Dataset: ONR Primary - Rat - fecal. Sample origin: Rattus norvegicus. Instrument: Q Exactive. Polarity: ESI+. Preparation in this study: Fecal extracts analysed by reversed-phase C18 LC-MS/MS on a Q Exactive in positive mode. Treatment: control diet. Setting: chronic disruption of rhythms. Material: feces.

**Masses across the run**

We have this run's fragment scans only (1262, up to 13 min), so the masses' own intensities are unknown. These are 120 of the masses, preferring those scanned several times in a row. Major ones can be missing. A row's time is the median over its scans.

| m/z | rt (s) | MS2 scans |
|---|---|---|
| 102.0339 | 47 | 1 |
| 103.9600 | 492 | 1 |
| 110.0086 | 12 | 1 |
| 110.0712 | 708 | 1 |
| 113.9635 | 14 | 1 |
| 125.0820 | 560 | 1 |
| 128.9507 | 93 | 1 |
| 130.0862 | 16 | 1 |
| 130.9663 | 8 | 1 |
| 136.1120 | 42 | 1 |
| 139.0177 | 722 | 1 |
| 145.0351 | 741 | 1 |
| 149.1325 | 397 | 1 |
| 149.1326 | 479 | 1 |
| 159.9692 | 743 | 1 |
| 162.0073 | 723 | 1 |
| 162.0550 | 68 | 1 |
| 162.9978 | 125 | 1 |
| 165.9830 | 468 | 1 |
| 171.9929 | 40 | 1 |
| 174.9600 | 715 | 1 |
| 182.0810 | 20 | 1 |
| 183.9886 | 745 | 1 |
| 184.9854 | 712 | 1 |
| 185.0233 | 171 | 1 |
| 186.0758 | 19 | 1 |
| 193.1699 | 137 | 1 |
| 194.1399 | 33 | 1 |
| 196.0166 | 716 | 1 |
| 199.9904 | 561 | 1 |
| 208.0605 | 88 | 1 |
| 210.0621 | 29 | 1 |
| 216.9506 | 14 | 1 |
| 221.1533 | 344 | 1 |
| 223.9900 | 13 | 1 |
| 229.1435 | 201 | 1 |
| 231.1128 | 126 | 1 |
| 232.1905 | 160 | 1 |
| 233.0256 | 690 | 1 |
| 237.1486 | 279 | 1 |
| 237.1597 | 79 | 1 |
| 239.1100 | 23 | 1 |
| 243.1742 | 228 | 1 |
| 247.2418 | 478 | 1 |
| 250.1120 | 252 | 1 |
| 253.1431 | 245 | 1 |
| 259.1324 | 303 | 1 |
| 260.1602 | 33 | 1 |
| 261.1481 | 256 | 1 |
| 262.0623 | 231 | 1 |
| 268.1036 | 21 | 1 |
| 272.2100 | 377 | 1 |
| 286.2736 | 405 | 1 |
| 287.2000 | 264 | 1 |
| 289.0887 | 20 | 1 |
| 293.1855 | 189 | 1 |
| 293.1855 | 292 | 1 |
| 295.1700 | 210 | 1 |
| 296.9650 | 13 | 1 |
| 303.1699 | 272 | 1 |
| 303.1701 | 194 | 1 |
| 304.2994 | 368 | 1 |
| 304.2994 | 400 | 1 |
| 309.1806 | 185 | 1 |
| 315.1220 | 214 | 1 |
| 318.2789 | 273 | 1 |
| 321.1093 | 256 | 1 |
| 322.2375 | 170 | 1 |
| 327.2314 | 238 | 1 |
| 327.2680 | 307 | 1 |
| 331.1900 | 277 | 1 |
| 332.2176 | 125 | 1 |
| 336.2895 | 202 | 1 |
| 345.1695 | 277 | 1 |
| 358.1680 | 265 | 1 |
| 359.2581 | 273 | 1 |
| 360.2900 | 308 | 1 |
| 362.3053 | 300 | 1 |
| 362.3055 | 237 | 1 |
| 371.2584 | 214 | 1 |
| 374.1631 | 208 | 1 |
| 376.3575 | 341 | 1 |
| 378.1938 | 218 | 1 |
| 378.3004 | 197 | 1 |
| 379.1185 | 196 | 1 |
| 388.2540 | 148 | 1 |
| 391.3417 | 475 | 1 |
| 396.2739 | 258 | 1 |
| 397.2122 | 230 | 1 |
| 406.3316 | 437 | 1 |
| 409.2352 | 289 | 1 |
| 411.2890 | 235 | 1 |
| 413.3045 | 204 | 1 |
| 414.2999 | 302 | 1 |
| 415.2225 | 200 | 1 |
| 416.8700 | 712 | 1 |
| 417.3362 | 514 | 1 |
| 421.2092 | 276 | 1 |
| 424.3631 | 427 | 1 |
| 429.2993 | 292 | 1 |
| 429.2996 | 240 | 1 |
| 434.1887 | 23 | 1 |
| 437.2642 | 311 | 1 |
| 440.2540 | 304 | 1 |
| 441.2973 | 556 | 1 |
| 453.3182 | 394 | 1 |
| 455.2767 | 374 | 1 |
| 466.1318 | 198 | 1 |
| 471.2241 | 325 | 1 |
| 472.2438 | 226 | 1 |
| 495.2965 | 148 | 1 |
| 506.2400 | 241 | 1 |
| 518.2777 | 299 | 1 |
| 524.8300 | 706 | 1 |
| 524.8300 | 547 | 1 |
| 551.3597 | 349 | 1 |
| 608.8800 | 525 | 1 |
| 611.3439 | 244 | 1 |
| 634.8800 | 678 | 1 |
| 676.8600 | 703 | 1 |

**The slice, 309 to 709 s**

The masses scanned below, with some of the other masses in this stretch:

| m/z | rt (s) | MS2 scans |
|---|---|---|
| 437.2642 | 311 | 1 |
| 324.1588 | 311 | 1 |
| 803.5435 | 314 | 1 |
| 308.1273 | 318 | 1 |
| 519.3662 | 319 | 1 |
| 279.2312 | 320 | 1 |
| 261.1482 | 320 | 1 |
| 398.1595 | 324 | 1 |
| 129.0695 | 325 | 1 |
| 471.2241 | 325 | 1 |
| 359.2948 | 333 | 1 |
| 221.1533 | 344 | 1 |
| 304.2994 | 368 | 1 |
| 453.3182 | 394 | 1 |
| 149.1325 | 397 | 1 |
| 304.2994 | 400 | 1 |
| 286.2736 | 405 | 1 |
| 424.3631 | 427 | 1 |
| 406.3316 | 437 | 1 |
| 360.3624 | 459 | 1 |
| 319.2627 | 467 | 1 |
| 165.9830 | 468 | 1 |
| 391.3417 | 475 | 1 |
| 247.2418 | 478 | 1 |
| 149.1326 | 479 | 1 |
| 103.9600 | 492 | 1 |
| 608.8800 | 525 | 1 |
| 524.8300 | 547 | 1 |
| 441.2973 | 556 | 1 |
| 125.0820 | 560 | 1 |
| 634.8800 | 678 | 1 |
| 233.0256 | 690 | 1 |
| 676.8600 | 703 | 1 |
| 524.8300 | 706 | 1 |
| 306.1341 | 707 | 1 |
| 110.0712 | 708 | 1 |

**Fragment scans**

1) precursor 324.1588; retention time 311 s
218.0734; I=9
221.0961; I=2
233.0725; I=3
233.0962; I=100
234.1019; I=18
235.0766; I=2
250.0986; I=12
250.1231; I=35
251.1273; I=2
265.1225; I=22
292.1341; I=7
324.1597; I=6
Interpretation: The ion is C20H22NO3+. (p = 1.00).
Peak assignments: 233.0962 C17H13O+ loss of C3H9NO2 | 250.0986 C17H14O2+• | 250.1231 C17H16NO+ loss of C3H6O2 | 265.1225 C18H17O2+ loss of C2H5NO | 292.1341 C19H18NO2+ loss of CH4O | 324.1597 C20H22NO3+ precursor

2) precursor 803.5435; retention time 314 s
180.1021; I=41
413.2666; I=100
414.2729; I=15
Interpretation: The ion is C48H76NaO8+. (p = 0.96).
Peak assignments: 413.2666 C24H38NaO4+

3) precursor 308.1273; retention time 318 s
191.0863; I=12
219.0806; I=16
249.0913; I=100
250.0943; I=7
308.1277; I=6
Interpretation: The ion is C19H18NO3+. (p = 1.00).
Peak assignments: 191.0863 C15H11+ | 219.0806 C16H11O+ loss of C3H7NO2 | 249.0913 C17H13O2+ loss of C2H5NO | 308.1277 C19H18NO3+ precursor

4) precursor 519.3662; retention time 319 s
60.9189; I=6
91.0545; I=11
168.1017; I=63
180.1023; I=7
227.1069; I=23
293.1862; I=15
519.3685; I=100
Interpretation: Tentative composition C29H52NaO6+. A better scan would help confirm this.

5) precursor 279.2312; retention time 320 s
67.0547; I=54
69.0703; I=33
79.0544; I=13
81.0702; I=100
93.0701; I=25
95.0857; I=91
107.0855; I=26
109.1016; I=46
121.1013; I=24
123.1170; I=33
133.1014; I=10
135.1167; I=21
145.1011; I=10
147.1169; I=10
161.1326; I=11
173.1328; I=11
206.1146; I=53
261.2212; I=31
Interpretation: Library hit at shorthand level: FA 18:3 | C18H30O2 | [M+H]+. Double-bond position and branching are not determined. Belongs to fatty acid.
Peak assignments: 67.0547 C5H7+ | 69.0703 C5H9+ | 79.0544 C6H7+ | 81.0702 C6H9+ | 93.0701 C7H9+ | 95.0857 C7H11+ | 107.0855 C8H11+ | 109.1016 C8H13+ | 121.1013 C9H13+ | 123.1170 C9H15+ | 133.1014 C10H13+ | 135.1167 C10H15+ | 145.1011 C11H13+ | 147.1169 C11H15+ | 161.1326 C12H17+ | 261.2212 C18H29O+ loss of H2O

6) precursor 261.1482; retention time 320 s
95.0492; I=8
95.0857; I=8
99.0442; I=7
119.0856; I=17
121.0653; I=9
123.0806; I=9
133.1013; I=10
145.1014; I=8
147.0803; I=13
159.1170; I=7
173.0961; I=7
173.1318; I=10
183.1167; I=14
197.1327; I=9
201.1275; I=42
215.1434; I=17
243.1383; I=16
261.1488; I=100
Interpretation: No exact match. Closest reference: Rupestonic acid, C=C(C(=O)O)C1CCC(C)C2CC(=O)C(C)=C2C1 ([M+H]+ 249.1485), shifted by +12.0000 (+C). That gives C16H20O3 ([M+H]+). The link is tentative.
Peak assignments: 95.0492 C6H7O+ | 95.0857 C7H11+ | 119.0856 C9H11+ | 121.0653 C8H9O+ | 123.0806 C8H11O+ | 133.1013 C10H13+ | 145.1014 C11H13+ | 147.0803 C10H11O+ | 159.1170 C12H15+ | 173.0961 C12H13O+ loss of C4H8O2 | 173.1318 C13H17+ loss of C3H4O3 | 183.1167 C14H15+ loss of C2H6O3 | 197.1327 C15H17+ loss of CH2O2 + H2O | 201.1275 C14H17O+ loss of C2H4O2 | 215.1434 C15H19O+ loss of CH2O2 | 243.1383 C16H19O2+ loss of H2O | 261.1488 C16H21O3+ precursor

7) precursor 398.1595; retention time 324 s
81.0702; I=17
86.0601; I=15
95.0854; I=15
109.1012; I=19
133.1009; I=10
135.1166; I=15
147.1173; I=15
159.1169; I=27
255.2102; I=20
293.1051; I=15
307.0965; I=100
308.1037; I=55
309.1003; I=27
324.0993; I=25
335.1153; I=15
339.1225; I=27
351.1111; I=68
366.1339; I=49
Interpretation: Tentative composition C22H24NO6+. (p = 0.78).
Peak assignments: 81.0702 C6H9+ | 86.0601 C4H8NO+ | 95.0854 C7H11+ | 109.1012 C8H13+ | 133.1009 C10H13+ | 135.1166 C10H15+ | 147.1173 C11H15+ | 159.1169 C12H15+ | 293.1051 C18H15NO3+• | 307.0965 C19H15O4+ loss of C3H9NO2 | 308.1037 C19H16O4+• | 324.0993 C19H16O5+• | 335.1153 C20H17NO4+• | 339.1225 C20H19O5+ loss of C2H5NO | 351.1111 C20H17NO5+• | 366.1339 C21H20NO5+ loss of CH4O

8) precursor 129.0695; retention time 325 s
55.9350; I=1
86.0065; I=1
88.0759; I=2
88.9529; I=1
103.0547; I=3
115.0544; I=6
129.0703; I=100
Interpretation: Tentative composition C10H9+. Possibly formed in the source. (p = 0.82).
Peak assignments: 103.0547 C8H7+ loss of C2H2 | 115.0544 C9H7+ loss of CH2 | 129.0703 C10H9+ precursor

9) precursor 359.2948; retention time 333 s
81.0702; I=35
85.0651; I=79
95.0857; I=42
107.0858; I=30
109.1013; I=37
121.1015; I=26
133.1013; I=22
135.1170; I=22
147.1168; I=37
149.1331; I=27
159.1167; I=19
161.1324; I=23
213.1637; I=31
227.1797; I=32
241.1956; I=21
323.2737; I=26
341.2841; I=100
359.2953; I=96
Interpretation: The ion is C24H39O2+. (p = 1.00). Likely class: Steroids and steroid derivatives.
Possible structures (probability): CC(CCCO)C1CCC2=C3CCC4CC(O)CCC4(C)C3CC(O)C21C as [M+H-H2O]+, p=0.17 | 5beta-Cholane-3alpha,7alpha,12alpha,24-tetrol, CC(CCCO)C1CCC2C3C(O)CC4CC(O)CCC4(C)C3CC(O)C12C as [M+H-2H2O]+, p=0.07 | none of these, p=0.76
Peak assignments: 81.0702 C6H9+ | 85.0651 C5H9O+ | 95.0857 C7H11+ | 107.0858 C8H11+ | 109.1013 C8H13+ | 121.1015 C9H13+ | 133.1013 C10H13+ | 135.1170 C10H15+ | 147.1168 C11H15+ | 149.1331 C11H17+ | 159.1167 C12H15+ | 161.1324 C12H17+ | 213.1637 C16H21+ | 227.1797 C17H23+ | 241.1956 C18H25+ | 323.2737 C24H35+ loss of 2 H2O | 341.2841 C24H37O+ loss of H2O | 359.2953 C24H39O2+ precursor

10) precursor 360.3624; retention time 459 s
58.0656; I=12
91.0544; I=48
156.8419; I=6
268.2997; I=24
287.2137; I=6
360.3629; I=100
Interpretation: [M]+ of C25H46N: Cetalkonium, CCCCCCCCCCCCCCCC[N+](C)(C)Cc1ccccc1, or an isomer much like it. (p = 0.96). Likely class: Benzene and substituted derivatives.
Peak assignments: 58.0656 C3H8N+ | 91.0544 C7H7+ | 268.2997 C18H38N+ loss of C7H8 | 360.3629 C25H46N+ precursor

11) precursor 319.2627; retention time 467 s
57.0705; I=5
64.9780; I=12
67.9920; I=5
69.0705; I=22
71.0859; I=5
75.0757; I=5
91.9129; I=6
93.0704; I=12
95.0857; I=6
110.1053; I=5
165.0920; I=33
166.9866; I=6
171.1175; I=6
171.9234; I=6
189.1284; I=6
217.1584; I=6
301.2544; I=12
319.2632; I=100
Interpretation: The ion is C21H35O2+. (p = 0.97).
Peak assignments: 57.0705 C4H9+ | 69.0705 C5H9+ | 71.0859 C5H11+ | 93.0704 C7H9+ | 95.0857 C7H11+ | 165.0920 C10H13O2+ | 171.1175 C13H15+ | 189.1284 C13H17O+ | 217.1584 C15H21O+ | 319.2632 C21H35O2+ precursor

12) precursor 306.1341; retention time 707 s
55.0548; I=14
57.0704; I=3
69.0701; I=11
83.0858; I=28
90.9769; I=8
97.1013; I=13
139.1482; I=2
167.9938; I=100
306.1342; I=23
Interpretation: Tentative composition C17H24NS2+. (p = 0.51).
Peak assignments: 55.0548 C4H7+ | 69.0701 C5H9+ | 83.0858 C6H11+ | 97.1013 C7H13+ | 167.9938 C7H6NS2+ | 306.1342 C17H24NS2+ precursor

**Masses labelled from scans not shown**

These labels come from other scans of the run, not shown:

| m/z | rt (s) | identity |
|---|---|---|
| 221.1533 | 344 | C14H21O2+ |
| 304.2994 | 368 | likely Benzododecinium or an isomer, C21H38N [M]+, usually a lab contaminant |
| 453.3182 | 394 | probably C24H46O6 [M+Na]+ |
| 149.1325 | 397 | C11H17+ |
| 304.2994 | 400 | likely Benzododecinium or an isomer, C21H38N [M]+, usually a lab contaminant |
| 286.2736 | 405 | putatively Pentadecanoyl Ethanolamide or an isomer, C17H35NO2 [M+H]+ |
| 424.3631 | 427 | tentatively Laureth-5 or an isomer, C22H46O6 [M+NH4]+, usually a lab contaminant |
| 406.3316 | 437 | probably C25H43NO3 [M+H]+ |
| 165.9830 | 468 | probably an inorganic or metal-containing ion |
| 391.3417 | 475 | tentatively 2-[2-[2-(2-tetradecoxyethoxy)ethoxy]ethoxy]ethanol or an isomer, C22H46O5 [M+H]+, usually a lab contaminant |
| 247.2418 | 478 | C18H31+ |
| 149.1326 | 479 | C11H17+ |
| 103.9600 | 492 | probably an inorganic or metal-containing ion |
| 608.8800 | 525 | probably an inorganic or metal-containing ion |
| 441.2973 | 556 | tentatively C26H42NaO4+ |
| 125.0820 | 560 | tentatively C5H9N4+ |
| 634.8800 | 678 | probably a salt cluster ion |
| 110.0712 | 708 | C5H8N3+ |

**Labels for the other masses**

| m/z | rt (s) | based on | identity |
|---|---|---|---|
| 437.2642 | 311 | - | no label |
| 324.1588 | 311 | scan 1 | C20H22NO3+ |
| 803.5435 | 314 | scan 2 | C48H76NaO8+ |
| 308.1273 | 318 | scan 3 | C19H18NO3+ |
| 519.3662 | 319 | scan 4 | tentatively C29H52NaO6+ |
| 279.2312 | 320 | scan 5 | putatively FA 18:3, C18H30O2 [M+H]+ |
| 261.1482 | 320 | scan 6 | probably C16H20O3 [M+H]+ |
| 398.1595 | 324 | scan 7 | tentatively C22H24NO6+ |
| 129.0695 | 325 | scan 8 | tentatively C10H9+ |
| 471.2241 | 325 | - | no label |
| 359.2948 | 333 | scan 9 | C24H39O2+ |
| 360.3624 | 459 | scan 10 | Cetalkonium or an isomer, C25H46N [M]+, usually a lab contaminant |
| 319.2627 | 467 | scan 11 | C21H35O2+ |
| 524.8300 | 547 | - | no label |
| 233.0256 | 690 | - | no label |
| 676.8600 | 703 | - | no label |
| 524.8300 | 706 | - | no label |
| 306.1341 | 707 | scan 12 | tentatively C17H24NS2+ |